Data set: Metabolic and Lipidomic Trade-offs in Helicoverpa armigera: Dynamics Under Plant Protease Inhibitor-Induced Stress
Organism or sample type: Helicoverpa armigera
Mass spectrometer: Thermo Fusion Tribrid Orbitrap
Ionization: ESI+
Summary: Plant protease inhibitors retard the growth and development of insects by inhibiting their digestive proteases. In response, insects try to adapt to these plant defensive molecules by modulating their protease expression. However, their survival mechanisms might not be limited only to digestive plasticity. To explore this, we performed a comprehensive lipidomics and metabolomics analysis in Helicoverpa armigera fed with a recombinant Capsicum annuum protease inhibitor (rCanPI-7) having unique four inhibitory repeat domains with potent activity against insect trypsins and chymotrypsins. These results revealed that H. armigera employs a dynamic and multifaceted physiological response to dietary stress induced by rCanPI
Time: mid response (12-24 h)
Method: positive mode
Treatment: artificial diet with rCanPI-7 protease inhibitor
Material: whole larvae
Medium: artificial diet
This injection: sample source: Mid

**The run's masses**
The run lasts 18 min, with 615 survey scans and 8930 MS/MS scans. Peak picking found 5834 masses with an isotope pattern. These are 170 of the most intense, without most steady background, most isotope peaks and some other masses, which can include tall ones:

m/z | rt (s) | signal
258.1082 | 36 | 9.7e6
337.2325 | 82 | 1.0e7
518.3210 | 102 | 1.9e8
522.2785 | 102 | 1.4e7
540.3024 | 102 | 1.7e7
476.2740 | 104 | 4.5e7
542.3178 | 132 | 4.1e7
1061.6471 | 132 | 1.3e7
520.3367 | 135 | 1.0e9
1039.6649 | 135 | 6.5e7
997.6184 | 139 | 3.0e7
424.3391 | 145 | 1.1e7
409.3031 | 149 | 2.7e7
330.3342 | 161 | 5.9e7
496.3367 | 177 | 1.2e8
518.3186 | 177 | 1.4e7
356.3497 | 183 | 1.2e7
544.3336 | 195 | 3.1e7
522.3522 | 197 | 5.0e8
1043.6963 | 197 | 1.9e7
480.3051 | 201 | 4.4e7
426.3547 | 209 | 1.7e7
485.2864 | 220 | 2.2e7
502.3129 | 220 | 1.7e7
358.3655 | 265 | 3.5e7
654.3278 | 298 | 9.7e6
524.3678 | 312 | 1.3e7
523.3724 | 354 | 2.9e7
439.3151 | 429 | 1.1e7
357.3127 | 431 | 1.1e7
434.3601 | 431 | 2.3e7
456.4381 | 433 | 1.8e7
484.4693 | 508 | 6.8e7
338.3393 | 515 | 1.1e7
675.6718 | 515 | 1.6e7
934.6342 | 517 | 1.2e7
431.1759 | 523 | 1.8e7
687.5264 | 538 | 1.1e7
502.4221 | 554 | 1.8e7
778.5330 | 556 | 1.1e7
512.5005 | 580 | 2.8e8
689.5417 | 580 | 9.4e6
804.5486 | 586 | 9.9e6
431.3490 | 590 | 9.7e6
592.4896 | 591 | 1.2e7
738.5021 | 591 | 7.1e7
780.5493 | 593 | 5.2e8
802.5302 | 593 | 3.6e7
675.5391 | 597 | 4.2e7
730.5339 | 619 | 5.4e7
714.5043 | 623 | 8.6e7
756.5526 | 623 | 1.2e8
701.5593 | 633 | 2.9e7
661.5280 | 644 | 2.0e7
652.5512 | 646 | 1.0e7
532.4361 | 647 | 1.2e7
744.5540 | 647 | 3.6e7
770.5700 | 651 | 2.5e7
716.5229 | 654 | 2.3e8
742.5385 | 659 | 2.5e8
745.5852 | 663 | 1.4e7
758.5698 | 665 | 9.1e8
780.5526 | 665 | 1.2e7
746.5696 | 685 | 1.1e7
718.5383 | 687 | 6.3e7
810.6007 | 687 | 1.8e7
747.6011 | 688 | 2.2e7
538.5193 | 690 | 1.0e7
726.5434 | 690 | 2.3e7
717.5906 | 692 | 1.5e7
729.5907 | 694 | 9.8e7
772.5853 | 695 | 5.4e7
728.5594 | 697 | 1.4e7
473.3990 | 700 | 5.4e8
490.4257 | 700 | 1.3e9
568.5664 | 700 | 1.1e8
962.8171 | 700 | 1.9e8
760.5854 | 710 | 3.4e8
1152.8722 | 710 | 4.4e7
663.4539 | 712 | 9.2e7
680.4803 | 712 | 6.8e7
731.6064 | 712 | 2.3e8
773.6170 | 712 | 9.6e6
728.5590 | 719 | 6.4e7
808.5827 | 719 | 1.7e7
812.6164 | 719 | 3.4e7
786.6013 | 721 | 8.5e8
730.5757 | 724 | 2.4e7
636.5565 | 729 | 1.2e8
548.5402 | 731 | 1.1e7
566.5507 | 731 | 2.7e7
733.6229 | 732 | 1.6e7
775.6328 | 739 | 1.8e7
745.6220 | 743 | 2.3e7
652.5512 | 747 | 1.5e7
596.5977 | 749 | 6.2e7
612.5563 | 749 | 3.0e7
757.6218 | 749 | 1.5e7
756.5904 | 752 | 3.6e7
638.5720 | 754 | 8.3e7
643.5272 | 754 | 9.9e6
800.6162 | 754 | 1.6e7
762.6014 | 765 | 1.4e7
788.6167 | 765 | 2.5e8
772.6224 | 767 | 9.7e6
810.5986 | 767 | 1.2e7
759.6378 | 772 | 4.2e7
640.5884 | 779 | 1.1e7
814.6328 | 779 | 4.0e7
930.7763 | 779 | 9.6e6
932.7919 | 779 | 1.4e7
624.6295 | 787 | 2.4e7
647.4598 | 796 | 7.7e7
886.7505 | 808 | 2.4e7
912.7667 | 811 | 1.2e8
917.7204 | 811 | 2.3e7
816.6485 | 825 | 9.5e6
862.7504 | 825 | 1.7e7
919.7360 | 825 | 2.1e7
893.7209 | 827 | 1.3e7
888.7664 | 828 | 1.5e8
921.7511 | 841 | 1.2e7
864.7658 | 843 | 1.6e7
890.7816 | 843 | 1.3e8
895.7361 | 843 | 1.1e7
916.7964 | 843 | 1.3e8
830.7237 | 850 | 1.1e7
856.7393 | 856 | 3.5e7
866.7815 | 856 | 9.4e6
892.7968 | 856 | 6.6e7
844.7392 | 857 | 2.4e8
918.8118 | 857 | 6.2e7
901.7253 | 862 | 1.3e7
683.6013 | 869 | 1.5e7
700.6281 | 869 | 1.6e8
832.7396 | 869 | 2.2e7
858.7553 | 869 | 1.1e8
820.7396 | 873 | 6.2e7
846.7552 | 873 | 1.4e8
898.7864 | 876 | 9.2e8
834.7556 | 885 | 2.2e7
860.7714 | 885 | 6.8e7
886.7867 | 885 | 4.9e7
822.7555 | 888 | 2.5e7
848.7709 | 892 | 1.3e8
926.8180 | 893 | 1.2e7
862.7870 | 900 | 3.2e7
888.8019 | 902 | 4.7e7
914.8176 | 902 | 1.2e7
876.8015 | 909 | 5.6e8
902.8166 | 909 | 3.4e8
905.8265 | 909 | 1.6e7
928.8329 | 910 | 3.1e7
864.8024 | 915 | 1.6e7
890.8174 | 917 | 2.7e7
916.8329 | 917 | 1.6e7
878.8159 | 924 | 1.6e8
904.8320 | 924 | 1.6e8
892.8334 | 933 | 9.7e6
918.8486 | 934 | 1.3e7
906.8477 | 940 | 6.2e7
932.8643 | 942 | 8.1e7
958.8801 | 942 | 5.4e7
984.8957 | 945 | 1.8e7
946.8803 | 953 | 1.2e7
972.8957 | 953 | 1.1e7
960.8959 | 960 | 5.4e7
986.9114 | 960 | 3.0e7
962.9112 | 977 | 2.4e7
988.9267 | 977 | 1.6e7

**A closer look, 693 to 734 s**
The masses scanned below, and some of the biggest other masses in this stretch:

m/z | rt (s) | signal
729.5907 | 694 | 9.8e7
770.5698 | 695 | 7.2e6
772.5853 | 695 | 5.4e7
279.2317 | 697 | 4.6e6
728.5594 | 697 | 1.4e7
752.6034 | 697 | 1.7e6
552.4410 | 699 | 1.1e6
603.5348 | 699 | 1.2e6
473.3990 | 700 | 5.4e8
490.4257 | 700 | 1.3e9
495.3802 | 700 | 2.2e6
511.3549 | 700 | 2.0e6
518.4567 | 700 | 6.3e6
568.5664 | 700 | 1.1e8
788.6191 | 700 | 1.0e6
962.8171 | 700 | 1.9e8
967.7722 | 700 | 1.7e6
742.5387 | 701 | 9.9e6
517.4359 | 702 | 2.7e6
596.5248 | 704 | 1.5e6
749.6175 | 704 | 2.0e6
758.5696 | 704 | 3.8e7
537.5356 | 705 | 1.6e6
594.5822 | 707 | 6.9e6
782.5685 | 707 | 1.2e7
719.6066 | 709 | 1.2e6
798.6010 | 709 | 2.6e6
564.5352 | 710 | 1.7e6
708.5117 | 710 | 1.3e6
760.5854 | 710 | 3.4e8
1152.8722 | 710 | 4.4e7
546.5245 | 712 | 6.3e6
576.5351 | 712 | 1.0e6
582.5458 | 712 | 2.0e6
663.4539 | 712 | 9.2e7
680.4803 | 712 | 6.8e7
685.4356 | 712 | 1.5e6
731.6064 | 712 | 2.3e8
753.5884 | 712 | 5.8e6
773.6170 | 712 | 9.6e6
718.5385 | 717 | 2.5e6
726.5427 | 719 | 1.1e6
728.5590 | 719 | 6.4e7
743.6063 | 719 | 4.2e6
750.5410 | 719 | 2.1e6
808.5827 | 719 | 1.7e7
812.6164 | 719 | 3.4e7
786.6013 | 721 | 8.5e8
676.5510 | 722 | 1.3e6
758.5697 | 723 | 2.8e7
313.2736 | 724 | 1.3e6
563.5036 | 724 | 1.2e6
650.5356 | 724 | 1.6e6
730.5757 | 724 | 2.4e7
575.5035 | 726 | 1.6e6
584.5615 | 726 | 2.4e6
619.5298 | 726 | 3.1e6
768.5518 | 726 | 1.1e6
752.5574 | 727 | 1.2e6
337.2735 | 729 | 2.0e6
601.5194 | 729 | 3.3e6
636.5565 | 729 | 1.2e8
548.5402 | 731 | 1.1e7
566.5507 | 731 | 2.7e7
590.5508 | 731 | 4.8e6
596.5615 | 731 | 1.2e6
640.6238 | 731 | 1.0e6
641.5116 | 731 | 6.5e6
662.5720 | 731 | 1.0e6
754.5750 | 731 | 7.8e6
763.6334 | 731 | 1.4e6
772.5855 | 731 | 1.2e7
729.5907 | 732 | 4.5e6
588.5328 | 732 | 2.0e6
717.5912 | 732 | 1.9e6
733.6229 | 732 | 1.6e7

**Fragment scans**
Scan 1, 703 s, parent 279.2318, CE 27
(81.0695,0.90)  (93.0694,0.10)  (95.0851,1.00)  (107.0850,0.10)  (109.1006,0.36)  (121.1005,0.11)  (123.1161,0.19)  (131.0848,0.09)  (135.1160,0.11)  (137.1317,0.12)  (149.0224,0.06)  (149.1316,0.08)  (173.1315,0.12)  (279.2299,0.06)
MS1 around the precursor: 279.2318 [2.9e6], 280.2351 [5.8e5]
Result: Lipid FA 18:3 (C18H30O2, [M+H]+), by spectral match. Double-bond position and branching are not determined.
Peaks: 279.2299: C18H31O2+ (precursor) | 149.1316: C11H17+ | 137.1317: C10H17+ | 135.1160: C10H15+ | 131.0848: C10H11+ | 123.1161: C9H15+ | 121.1005: C9H13+ | 109.1006: C8H13+ | 107.0850: C8H11+ | 95.0851: C7H11+ | 93.0694: C7H9+ | 81.0695: C6H9+

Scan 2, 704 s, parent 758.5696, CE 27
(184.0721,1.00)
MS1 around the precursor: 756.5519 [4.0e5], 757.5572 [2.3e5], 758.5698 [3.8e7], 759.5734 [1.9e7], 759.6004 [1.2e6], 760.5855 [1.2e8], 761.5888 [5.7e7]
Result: [M+H]+ of PC 34:2, C42H80NO8P.
Peaks: 184.0721: C5H15NO4P+

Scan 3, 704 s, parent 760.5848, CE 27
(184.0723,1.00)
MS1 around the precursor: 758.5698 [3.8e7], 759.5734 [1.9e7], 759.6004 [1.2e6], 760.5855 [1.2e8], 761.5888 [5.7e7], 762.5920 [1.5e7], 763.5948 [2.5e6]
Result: C42H83NO8P+; most likely C42H82NO8P as [M+H]+. No structure assigned.
Peaks: 184.0723: C5H15NO4P+

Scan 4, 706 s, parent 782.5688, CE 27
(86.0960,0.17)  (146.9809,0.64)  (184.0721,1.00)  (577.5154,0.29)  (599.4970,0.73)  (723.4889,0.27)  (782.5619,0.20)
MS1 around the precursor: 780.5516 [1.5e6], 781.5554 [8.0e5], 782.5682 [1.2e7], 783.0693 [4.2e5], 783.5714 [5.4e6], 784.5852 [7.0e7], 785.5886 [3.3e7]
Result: Comes out with scan 3, and together they fit one molecule, C42H82NO8P, as [M+H]+ there and [M+Na]+ here. The ion is then C42H82NNaO8P+.
Peaks: 782.5619: C42H82NNaO8P+ (precursor) | 723.4889: C39H73NaO8P+ (C3H9N lost) | 146.9809: C2H5NaO4P+ | 86.0960: C5H12N+

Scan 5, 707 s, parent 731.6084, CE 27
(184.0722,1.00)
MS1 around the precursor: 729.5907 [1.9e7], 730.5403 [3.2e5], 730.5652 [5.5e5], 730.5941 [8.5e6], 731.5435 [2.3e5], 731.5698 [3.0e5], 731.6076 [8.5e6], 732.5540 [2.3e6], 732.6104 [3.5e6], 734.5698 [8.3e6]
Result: The ion is C41H84N2O6P+. Class: Sphingolipids.
Peaks: 184.0722: C5H15NO4P+

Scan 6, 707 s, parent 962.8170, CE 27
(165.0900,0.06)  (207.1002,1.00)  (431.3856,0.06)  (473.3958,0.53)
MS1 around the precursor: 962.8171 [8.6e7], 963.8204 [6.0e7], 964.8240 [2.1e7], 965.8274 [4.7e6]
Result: alpha-TOCHOPHERYL ACETATE, CC(=O)Oc1c(C)c(C)c2c(c1C)CCC(C)(CCCC(C)CCCC(C)CCCC(C)C)O2 or a close isomer (C31H52O3, [2M+NH4]+). This ion alone may not settle the call.
Peaks: 473.3958: C31H53O3+ | 431.3856: C29H51O2+ | 207.1002: C12H15O3+ | 165.0900: C10H13O2+

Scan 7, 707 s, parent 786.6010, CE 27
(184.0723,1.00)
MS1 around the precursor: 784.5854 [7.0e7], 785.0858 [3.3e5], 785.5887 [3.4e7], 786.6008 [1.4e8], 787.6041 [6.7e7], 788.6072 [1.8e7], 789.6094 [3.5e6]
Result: The ion is C44H85NO8P+.
Peaks: 184.0723: C5H15NO4P+

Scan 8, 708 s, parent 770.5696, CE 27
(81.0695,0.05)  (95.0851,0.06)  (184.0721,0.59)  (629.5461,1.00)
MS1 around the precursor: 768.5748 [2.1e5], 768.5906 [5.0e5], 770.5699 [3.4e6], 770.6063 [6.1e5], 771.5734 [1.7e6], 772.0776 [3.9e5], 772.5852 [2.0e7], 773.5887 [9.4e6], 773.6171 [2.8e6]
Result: The ion is C43H81NO8P+. Class: Glycerophospholipids.
Peaks: 629.5461: C41H73O4+ | 184.0721: C5H15NO4P+ | 95.0851: C7H11+ | 81.0695: C6H9+

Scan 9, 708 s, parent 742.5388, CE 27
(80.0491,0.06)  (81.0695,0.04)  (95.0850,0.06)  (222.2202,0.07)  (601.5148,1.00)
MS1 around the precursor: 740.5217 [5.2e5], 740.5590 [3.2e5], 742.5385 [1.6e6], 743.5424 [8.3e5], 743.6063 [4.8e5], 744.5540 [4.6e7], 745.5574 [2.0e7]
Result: Level 3: PE 36:3 | C41H76NO8P | [M+H]+.
Peaks: 601.5148: C39H69O4+ | 222.2202: C15H28N+ | 95.0850: C7H11+ | 81.0695: C6H9+ | 80.0491: C5H6N+

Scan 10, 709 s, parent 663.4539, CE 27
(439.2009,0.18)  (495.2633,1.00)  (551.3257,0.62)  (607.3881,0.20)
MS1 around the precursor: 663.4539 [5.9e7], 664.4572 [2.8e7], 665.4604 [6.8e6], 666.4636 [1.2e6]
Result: Putatively Tris(2,4-di-tert-butylphenyl)phosphate (C42H63O4P, [M+H]+): CC(C)(C)c1ccc(OP(=O)(Oc2ccc(C(C)(C)C)cc2C(C)(C)C)Oc2ccc(C(C)(C)C)cc2C(C)(C)C)c(C(C)(C)C)c1.
Peaks: 607.3881: C38H56O4P+ (C4H8 lost) | 551.3257: C34H48O4P+ | 495.2633: C30H40O4P+ | 439.2009: C26H32O4P+

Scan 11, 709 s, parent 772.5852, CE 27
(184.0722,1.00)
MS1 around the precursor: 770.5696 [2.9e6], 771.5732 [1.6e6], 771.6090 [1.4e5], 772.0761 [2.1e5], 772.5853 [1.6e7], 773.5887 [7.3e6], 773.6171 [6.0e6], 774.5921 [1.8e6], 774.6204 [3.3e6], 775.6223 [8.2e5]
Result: C43H83NO8P+; most likely C43H82NO8P as [M+H]+. No structure assigned. Class: Glycerophospholipids.
Peaks: 184.0722: C5H15NO4P+

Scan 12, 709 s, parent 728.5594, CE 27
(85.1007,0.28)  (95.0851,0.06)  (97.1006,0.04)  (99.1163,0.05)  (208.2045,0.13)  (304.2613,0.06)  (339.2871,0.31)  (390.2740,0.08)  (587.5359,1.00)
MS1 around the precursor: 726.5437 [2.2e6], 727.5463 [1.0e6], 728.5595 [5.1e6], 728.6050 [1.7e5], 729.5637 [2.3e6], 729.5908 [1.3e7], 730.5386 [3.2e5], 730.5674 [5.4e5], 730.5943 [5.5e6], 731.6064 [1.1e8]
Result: [M+H]+ of PE O-36:3, C41H78NO7P.
Peaks: 587.5359: C39H71O3+ | 339.2871: C21H39O3+ | 304.2613: C20H34NO+ | 208.2045: C14H26N+ | 99.1163: C7H15+ | 97.1006: C7H13+ | 95.0851: C7H11+ | 85.1007: C6H13+

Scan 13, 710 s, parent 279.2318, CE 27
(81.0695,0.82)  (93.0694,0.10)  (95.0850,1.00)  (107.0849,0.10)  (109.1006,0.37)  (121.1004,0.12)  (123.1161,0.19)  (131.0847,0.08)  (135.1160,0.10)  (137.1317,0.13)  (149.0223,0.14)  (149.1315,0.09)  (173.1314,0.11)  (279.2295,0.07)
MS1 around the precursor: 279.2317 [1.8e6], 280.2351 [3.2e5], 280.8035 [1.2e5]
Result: Lipid FA 18:3 (C18H30O2, [M+H]+), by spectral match.
Peaks: 279.2295: C18H31O2+ (precursor) | 149.1315: C11H17+ | 137.1317: C10H17+ | 135.1160: C10H15+ | 131.0847: C10H11+ | 123.1161: C9H15+ | 121.1004: C9H13+ | 109.1006: C8H13+ | 107.0849: C8H11+ | 95.0850: C7H11+ | 93.0694: C7H9+ | 81.0695: C6H9+

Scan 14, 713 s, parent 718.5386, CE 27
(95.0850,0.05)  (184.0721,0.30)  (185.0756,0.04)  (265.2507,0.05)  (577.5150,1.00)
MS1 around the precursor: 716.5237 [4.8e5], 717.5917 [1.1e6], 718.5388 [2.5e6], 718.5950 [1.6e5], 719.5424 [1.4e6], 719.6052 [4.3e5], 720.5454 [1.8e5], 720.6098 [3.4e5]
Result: The ion is C39H77NO8P+.
Peaks: 577.5150: C37H69O4+ | 265.2507: C18H33O+ | 184.0721: C5H15NO4P+ | 95.0850: C7H11+

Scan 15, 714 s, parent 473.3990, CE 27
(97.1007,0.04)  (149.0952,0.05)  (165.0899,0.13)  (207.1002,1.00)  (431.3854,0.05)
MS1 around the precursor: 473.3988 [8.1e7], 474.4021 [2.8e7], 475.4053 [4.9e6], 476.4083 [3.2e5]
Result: Elutes with scan 6, and together they fit one molecule, C31H52O3, as [2M+NH4]+ there and [M+H]+ here. C31H52O3, seen as [M+H]+. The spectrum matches alpha-TOCHOPHERYL ACETATE, CC(=O)Oc1c(C)c(C)c2c(c1C)CCC(C)(CCCC(C)CCCC(C)CCCC(C)C)O2 (MSI level 2). Chain isomers are possible.
Peaks: 431.3854: C29H51O2+ (C2H2O lost) | 207.1002: C12H15O3+ | 165.0899: C10H13O2+ | 149.0952: C10H13O+ | 97.1007: C7H13+

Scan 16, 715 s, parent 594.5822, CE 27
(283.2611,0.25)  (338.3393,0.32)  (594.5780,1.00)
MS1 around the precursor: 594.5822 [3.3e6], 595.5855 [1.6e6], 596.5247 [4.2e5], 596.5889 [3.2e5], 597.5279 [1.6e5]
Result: The ion is C38H76NO3+.
Peaks: 594.5780: C38H76NO3+ (precursor) | 338.3393: C22H44NO+ | 283.2611: C18H35O2+

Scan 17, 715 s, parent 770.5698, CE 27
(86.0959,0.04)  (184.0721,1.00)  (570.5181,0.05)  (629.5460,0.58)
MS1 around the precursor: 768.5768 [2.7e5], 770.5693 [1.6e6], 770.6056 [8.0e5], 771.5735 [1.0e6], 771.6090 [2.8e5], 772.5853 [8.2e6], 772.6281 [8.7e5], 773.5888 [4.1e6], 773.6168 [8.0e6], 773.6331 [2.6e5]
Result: The ion is C43H81NO8P+.
Peaks: 629.5460: C41H73O4+ | 184.0721: C5H15NO4P+ | 86.0959: C5H12N+

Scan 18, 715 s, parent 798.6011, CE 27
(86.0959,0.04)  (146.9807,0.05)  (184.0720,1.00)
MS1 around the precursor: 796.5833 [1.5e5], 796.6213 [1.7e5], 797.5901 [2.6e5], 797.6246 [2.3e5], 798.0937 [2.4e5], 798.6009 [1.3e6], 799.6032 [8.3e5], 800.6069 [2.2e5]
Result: Ion formula probably C45H85NO8P+.
Peaks: 184.0720: C5H15NO4P+ | 86.0959: C5H12N+

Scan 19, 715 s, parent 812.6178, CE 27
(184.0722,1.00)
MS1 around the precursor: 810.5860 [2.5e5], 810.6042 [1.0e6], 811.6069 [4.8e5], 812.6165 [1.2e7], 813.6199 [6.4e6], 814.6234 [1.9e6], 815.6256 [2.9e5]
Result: [M+H]+ of PC 38:3, C46H86NO8P.
Peaks: 184.0722: C5H15NO4P+

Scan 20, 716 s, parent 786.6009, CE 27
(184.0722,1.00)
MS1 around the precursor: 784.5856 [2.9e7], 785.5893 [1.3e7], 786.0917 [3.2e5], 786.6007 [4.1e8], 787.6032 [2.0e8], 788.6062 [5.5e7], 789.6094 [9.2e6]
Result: The ion is C44H85NO8P+.
Peaks: 184.0722: C5H15NO4P+

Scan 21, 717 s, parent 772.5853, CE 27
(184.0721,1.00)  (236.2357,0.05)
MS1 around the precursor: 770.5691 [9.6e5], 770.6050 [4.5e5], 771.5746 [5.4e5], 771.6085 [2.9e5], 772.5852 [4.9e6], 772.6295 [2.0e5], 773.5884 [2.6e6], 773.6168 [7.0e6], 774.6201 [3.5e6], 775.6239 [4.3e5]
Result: The ion is C43H83NO8P+.
Peaks: 236.2357: C16H30N+ | 184.0721: C5H15NO4P+

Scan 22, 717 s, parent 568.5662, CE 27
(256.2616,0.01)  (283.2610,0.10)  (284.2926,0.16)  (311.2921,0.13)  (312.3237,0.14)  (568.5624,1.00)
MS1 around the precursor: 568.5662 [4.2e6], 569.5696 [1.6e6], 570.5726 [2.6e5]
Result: The ion is C36H74NO3+. Class: Fatty Acyls.
Peaks: 568.5624: C36H74NO3+ (precursor) | 312.3237: C20H42NO+ | 311.2921: C20H39O2+ | 284.2926: C18H38NO+ | 283.2610: C18H35O2+ | 256.2616: C16H34NO+

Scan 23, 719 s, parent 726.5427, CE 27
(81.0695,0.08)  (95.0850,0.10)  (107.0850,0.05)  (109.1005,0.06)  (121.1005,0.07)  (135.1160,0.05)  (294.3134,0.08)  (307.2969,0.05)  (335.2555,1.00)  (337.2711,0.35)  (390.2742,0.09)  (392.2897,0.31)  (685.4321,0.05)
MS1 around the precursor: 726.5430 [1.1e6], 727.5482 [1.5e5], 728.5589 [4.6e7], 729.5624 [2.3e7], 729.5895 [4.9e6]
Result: The ion is C41H77NO7P+.
Peaks: 337.2711: C21H37O3+ | 335.2555: C21H35O3+ | 307.2969: C21H39O+ | 294.3134: C20H40N+ | 135.1160: C10H15+ | 121.1005: C9H13+ | 109.1005: C8H13+ | 107.0850: C8H11+ | 95.0850: C7H11+ | 81.0695: C6H9+

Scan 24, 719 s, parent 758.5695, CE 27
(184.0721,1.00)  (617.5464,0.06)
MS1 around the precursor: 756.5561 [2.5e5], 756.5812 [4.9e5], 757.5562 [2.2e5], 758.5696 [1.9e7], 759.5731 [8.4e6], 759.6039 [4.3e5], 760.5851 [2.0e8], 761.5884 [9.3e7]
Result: The ion is C42H81NO8P+. Class: Glycerophospholipids.
Peaks: 617.5464: C40H73O4+ | 184.0721: C5H15NO4P+

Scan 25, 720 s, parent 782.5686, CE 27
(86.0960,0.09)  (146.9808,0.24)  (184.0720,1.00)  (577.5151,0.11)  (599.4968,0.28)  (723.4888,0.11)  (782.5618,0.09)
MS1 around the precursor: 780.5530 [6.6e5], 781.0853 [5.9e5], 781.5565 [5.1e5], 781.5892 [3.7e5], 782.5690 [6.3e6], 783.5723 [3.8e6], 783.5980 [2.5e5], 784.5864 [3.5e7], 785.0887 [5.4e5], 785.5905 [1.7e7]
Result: This mass peaks at the same time as that of scan 3, and the two masses fit one molecule, C42H82NO8P, as [M+H]+ there and [M+Na]+ here. That would make the ion C42H82NNaO8P+.
Peaks: 782.5618: C42H82NNaO8P+ (precursor) | 723.4888: C39H73NaO8P+ (C3H9N lost) | 146.9808: C2H5NaO4P+ | 86.0960: C5H12N+

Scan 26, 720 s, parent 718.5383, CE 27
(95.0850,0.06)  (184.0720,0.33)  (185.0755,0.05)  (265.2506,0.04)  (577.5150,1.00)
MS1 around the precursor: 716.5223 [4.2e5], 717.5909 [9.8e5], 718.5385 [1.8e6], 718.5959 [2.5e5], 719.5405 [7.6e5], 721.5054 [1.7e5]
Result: The ion is C39H77NO8P+. Class: Glycerophospholipids.
Peaks: 577.5150: C37H69O4+ | 265.2506: C18H33O+ | 184.0720: C5H15NO4P+ | 95.0850: C7H11+

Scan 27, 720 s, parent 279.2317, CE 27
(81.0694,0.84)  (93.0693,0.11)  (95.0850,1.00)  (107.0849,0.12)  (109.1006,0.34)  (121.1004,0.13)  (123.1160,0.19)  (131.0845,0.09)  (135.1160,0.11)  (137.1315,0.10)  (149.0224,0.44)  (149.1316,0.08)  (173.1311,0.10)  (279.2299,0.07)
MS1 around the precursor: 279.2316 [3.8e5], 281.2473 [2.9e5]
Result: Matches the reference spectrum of FA 18:3: C18H30O2, ion [M+H]+.
Peaks: 279.2299: C18H31O2+ (precursor) | 149.1316: C11H17+ | 137.1315: C10H17+ | 135.1160: C10H15+ | 131.0845: C10H11+ | 123.1160: C9H15+ | 121.1004: C9H13+ | 109.1006: C8H13+ | 107.0849: C8H11+ | 95.0850: C7H11+ | 93.0693: C7H9+ | 81.0694: C6H9+

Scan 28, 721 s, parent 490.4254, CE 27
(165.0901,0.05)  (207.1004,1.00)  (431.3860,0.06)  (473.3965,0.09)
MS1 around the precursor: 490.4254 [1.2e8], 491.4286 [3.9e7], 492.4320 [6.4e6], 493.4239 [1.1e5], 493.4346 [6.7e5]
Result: This mass peaks at the same time as that of scan 6, and together they fit one molecule, C31H52O3, as [2M+NH4]+ there and [M+NH4]+ here. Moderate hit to alpha-TOCHOPHERYL ACETATE, CC(=O)Oc1c(C)c(C)c2c(c1C)CCC(C)(CCCC(C)CCCC(C)CCCC(C)C)O2; C31H52O3 as [M+NH4]+. The formula is firmer than the structure. Chain isomers are possible.
Peaks: 431.3860: C29H51O2+ (C2H5NO lost) | 207.1004: C12H15O3+ | 165.0901: C10H13O2+

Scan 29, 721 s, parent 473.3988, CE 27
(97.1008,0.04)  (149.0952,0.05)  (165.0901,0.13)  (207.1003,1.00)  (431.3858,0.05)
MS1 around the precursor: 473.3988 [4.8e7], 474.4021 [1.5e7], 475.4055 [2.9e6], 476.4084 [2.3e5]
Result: This mass peaks at the same time as that of scan 6, and together they fit one molecule, C31H52O3, as [2M+NH4]+ there and [M+H]+ here. Neutral formula C31H52O3 ([M+H]+); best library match alpha-TOCHOPHERYL ACETATE, SMILES CC(=O)Oc1c(C)c(C)c2c(c1C)CCC(C)(CCCC(C)CCCC(C)CCCC(C)C)O2. Branching and double-bond position are not determined by this spectrum.
Peaks: 431.3858: C29H51O2+ (C2H2O lost) | 207.1003: C12H15O3+ | 165.0901: C10H13O2+ | 149.0952: C10H13O+ | 97.1008: C7H13+

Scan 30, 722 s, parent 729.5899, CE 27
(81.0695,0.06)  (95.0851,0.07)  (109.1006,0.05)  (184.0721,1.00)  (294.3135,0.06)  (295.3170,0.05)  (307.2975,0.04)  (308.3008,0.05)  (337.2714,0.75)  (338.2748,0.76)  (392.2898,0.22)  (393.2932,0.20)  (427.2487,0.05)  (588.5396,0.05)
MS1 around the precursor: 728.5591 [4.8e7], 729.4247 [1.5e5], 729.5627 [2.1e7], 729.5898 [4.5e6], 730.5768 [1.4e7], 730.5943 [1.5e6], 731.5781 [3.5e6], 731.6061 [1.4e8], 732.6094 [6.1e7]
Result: [M+H]+ of SM 36:2;O2, C41H81N2O6P.
Peaks: 337.2714: C21H37O3+ | 307.2975: C21H39O+ | 294.3135: C20H40N+ | 184.0721: C5H15NO4P+ | 109.1006: C8H13+ | 95.0851: C7H11+ | 81.0695: C6H9+

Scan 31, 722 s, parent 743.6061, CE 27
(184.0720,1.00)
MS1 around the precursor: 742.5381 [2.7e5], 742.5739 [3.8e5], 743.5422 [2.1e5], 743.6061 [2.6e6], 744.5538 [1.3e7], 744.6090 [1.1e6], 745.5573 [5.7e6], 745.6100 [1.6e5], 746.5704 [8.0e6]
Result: SM 37:2;O2, C42H83N2O6P, [M+H]+; sphingomyelin by its class-specific fragments. Sum composition; the individual chains are not resolved.
Peaks: 184.0720: C5H15NO4P+

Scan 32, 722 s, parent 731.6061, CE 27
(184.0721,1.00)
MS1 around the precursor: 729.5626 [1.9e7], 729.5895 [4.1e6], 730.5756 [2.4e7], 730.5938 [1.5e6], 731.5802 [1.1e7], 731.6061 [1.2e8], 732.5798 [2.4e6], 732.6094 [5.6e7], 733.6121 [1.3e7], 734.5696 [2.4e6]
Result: The ion is C41H84N2O6P+.
Peaks: 184.0721: C5H15NO4P+

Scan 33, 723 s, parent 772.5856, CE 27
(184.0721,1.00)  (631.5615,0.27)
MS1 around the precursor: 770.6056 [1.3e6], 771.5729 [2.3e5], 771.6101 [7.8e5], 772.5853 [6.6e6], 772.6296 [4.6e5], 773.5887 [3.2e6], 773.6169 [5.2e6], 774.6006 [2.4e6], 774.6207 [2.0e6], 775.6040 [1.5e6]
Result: The ion is C43H83NO8P+.
Peaks: 631.5615: C41H75O4+ | 184.0721: C5H15NO4P+

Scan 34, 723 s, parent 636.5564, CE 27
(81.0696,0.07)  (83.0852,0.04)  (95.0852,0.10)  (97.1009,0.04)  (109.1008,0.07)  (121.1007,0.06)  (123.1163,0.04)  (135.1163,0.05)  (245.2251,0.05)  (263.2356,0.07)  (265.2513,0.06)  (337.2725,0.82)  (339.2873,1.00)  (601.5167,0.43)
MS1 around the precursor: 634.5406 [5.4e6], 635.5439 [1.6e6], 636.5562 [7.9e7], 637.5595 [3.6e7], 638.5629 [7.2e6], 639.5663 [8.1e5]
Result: Lipid: DG 18:1_18:2 (C39H70O5, [M+NH4]+). Chain lengths come from the fragments; sn-positions and double-bond positions are open.
Peaks: 601.5167: C39H69O4+ (H2O + NH3 lost) | 339.2873: C21H39O3+ | 337.2725: C21H37O3+ | 265.2513: C18H33O+ | 263.2356: C18H31O+ | 245.2251: C18H29+ | 135.1163: C10H15+ | 123.1163: C9H15+ | 121.1007: C9H13+ | 109.1008: C8H13+ | 97.1009: C7H13+ | 95.0852: C7H11+ | 83.0852: C6H11+ | 81.0696: C6H9+

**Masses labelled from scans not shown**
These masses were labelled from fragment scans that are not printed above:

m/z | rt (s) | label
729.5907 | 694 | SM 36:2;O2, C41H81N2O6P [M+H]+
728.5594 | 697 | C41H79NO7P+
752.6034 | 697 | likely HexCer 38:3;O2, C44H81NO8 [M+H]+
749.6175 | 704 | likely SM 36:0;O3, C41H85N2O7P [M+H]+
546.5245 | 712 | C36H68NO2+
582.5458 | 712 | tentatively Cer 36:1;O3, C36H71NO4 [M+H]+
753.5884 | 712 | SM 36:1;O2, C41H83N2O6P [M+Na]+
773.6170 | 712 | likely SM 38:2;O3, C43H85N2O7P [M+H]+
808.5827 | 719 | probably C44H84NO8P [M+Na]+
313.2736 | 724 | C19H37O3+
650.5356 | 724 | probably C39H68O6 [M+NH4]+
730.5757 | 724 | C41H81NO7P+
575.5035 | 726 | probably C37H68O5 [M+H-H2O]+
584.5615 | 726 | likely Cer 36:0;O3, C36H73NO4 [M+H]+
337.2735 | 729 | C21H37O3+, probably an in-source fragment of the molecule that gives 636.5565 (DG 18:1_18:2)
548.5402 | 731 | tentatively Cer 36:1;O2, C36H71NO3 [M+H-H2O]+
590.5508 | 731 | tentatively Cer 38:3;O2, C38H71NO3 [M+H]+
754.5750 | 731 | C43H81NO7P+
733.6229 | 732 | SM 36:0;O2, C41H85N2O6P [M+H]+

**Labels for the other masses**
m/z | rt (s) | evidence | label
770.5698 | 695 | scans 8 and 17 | C43H81NO8P+
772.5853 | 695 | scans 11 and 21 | probably C43H82NO8P [M+H]+
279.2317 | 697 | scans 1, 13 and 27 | putatively FA 18:3, C18H30O2 [M+H]+
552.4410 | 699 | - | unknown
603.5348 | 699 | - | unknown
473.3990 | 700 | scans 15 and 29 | putatively alpha-TOCHOPHERYL ACETATE or an isomer, C31H52O3 [M+H]+
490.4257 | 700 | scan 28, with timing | probably [M+NH4]+ of the molecule that gives 473.3990 (putatively alpha-TOCHOPHERYL ACETATE or an isomer)
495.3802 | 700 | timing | probably [M+Na]+ of the molecule that gives 473.3990 (putatively alpha-TOCHOPHERYL ACETATE or an isomer)
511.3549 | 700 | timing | probably [M+K]+ of the molecule that gives 473.3990 (putatively alpha-TOCHOPHERYL ACETATE or an isomer)
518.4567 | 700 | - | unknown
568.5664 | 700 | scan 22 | C36H74NO3+
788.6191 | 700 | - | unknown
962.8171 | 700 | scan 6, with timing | probably [2M+NH4]+ of the molecule that gives 473.3990 (putatively alpha-TOCHOPHERYL ACETATE or an isomer)
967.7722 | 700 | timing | probably [2M+Na]+ of the molecule that gives 473.3990 (putatively alpha-TOCHOPHERYL ACETATE or an isomer)
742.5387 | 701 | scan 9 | PE 36:3, C41H76NO8P [M+H]+
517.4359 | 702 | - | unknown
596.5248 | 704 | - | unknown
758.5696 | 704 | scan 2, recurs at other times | PC 34:2, C42H80NO8P [M+H]+ (perhaps background, or a peak's tail)
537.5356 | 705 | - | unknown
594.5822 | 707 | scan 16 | C38H76NO3+
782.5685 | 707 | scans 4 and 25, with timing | probably [M+Na]+ of the molecule that gives 760.5854 (C42H82NO8P)
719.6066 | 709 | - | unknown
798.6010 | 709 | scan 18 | tentatively C45H85NO8P+
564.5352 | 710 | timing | probably [M+H-H2O]+ of the molecule that gives 582.5458 (tentatively Cer 36:1;O3)
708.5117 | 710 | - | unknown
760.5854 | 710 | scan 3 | probably C42H82NO8P [M+H]+
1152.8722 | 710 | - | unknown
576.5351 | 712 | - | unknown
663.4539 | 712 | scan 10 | putatively Tris(2,4-di-tert-butylphenyl)phosphate, C42H63O4P [M+H]+, usually a lab contaminant
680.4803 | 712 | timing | probably [M+NH4]+ of the molecule that gives 663.4539 (putatively Tris(2,4-di-tert-butylphenyl)phosphate), usually a lab contaminant
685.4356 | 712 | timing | probably [M+Na]+ of the molecule that gives 663.4539 (putatively Tris(2,4-di-tert-butylphenyl)phosphate), usually a lab contaminant
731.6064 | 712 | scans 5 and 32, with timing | probably [M+H]+ of the molecule that gives 753.5884 (SM 36:1;O2)
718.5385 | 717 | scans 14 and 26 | C39H77NO8P+
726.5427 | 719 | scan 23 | C41H77NO7P+
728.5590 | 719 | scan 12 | PE O-36:3, C41H78NO7P [M+H]+
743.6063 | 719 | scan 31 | SM 37:2;O2, C42H83N2O6P [M+H]+
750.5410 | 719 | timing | probably [M+Na]+ of the molecule that gives 728.5590 (PE O-36:3)
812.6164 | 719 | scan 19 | PC 38:3, C46H86NO8P [M+H]+
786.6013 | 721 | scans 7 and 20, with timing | probably [M+H]+ of the molecule that gives 808.5827 (C44H84NO8P)
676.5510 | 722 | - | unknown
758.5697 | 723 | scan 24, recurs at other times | C42H81NO8P+ (perhaps background, or a peak's tail)
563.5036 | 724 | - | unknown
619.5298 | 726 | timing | probably [M+H]+ of the molecule that gives 636.5565 (DG 18:1_18:2)
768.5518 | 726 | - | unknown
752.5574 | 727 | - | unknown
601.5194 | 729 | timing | probably [M+H-H2O]+ of the molecule that gives 636.5565 (DG 18:1_18:2)
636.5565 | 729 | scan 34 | DG 18:1_18:2, C39H70O5 [M+NH4]+
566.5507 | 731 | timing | probably [M+H]+ of the molecule that gives 548.5402 (tentatively Cer 36:1;O2)
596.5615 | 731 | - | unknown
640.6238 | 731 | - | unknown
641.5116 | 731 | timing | probably [M+Na]+ of the molecule that gives 636.5565 (DG 18:1_18:2)
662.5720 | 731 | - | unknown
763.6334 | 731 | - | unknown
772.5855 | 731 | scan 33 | C43H83NO8P+
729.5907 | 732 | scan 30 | SM 36:2;O2, C41H81N2O6P [M+H]+
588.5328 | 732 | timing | probably [M+Na]+ of the molecule that gives 548.5402 (tentatively Cer 36:1;O2)
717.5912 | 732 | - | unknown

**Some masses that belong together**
- At 700 s, 6 masses probably come from one molecule, putatively alpha-TOCHOPHERYL ACETATE or an isomer (C31H52O3): 473.3990 [M+H]+, 495.3802 [M+Na]+, 490.4257 [M+NH4]+, 511.3549 [M+K]+, 967.7722 [2M+Na]+ and 962.8171 [2M+NH4]+.
- At 710 s, 2 masses probably come from one molecule, C42H82NO8P: 760.5854 [M+H]+ and 782.5685 [M+Na]+.
- At 712 s, 3 masses probably come from one molecule, putatively Tris(2,4-di-tert-butylphenyl)phosphate (C42H63O4P), usually a lab contaminant: 663.4539 [M+H]+, 685.4356 [M+Na]+ and 680.4803 [M+NH4]+.
- At 712 s, 2 masses probably come from one molecule, SM 36:1;O2 (C41H83N2O6P): 753.5884 [M+Na]+ and 731.6064 [M+H]+.
- At 712 s, 2 masses probably come from one molecule, tentatively Cer 36:1;O3 (C36H71NO4): 582.5458 [M+H]+ and 564.5352 [M+H-H2O]+.
- At 719 s, 2 masses probably come from one molecule, PE O-36:3 (C41H78NO7P): 728.5590 [M+H]+ and 750.5410 [M+Na]+.
- At 719 s, 2 masses probably come from one molecule, C44H84NO8P: 808.5827 [M+Na]+ and 786.6013 [M+H]+.
- At 729 s, 5 masses probably come from one molecule, DG 18:1_18:2 (C39H70O5): 636.5565 [M+NH4]+, 619.5298 [M+H]+, 641.5116 [M+Na]+, 601.5194 [M+H-H2O]+ and 337.2735 fragment.
- At 731 s, 3 masses probably come from one molecule, tentatively Cer 36:1;O2 (C36H71NO3): 548.5402 [M+H-H2O]+, 566.5507 [M+H]+ and 588.5328 [M+Na]+.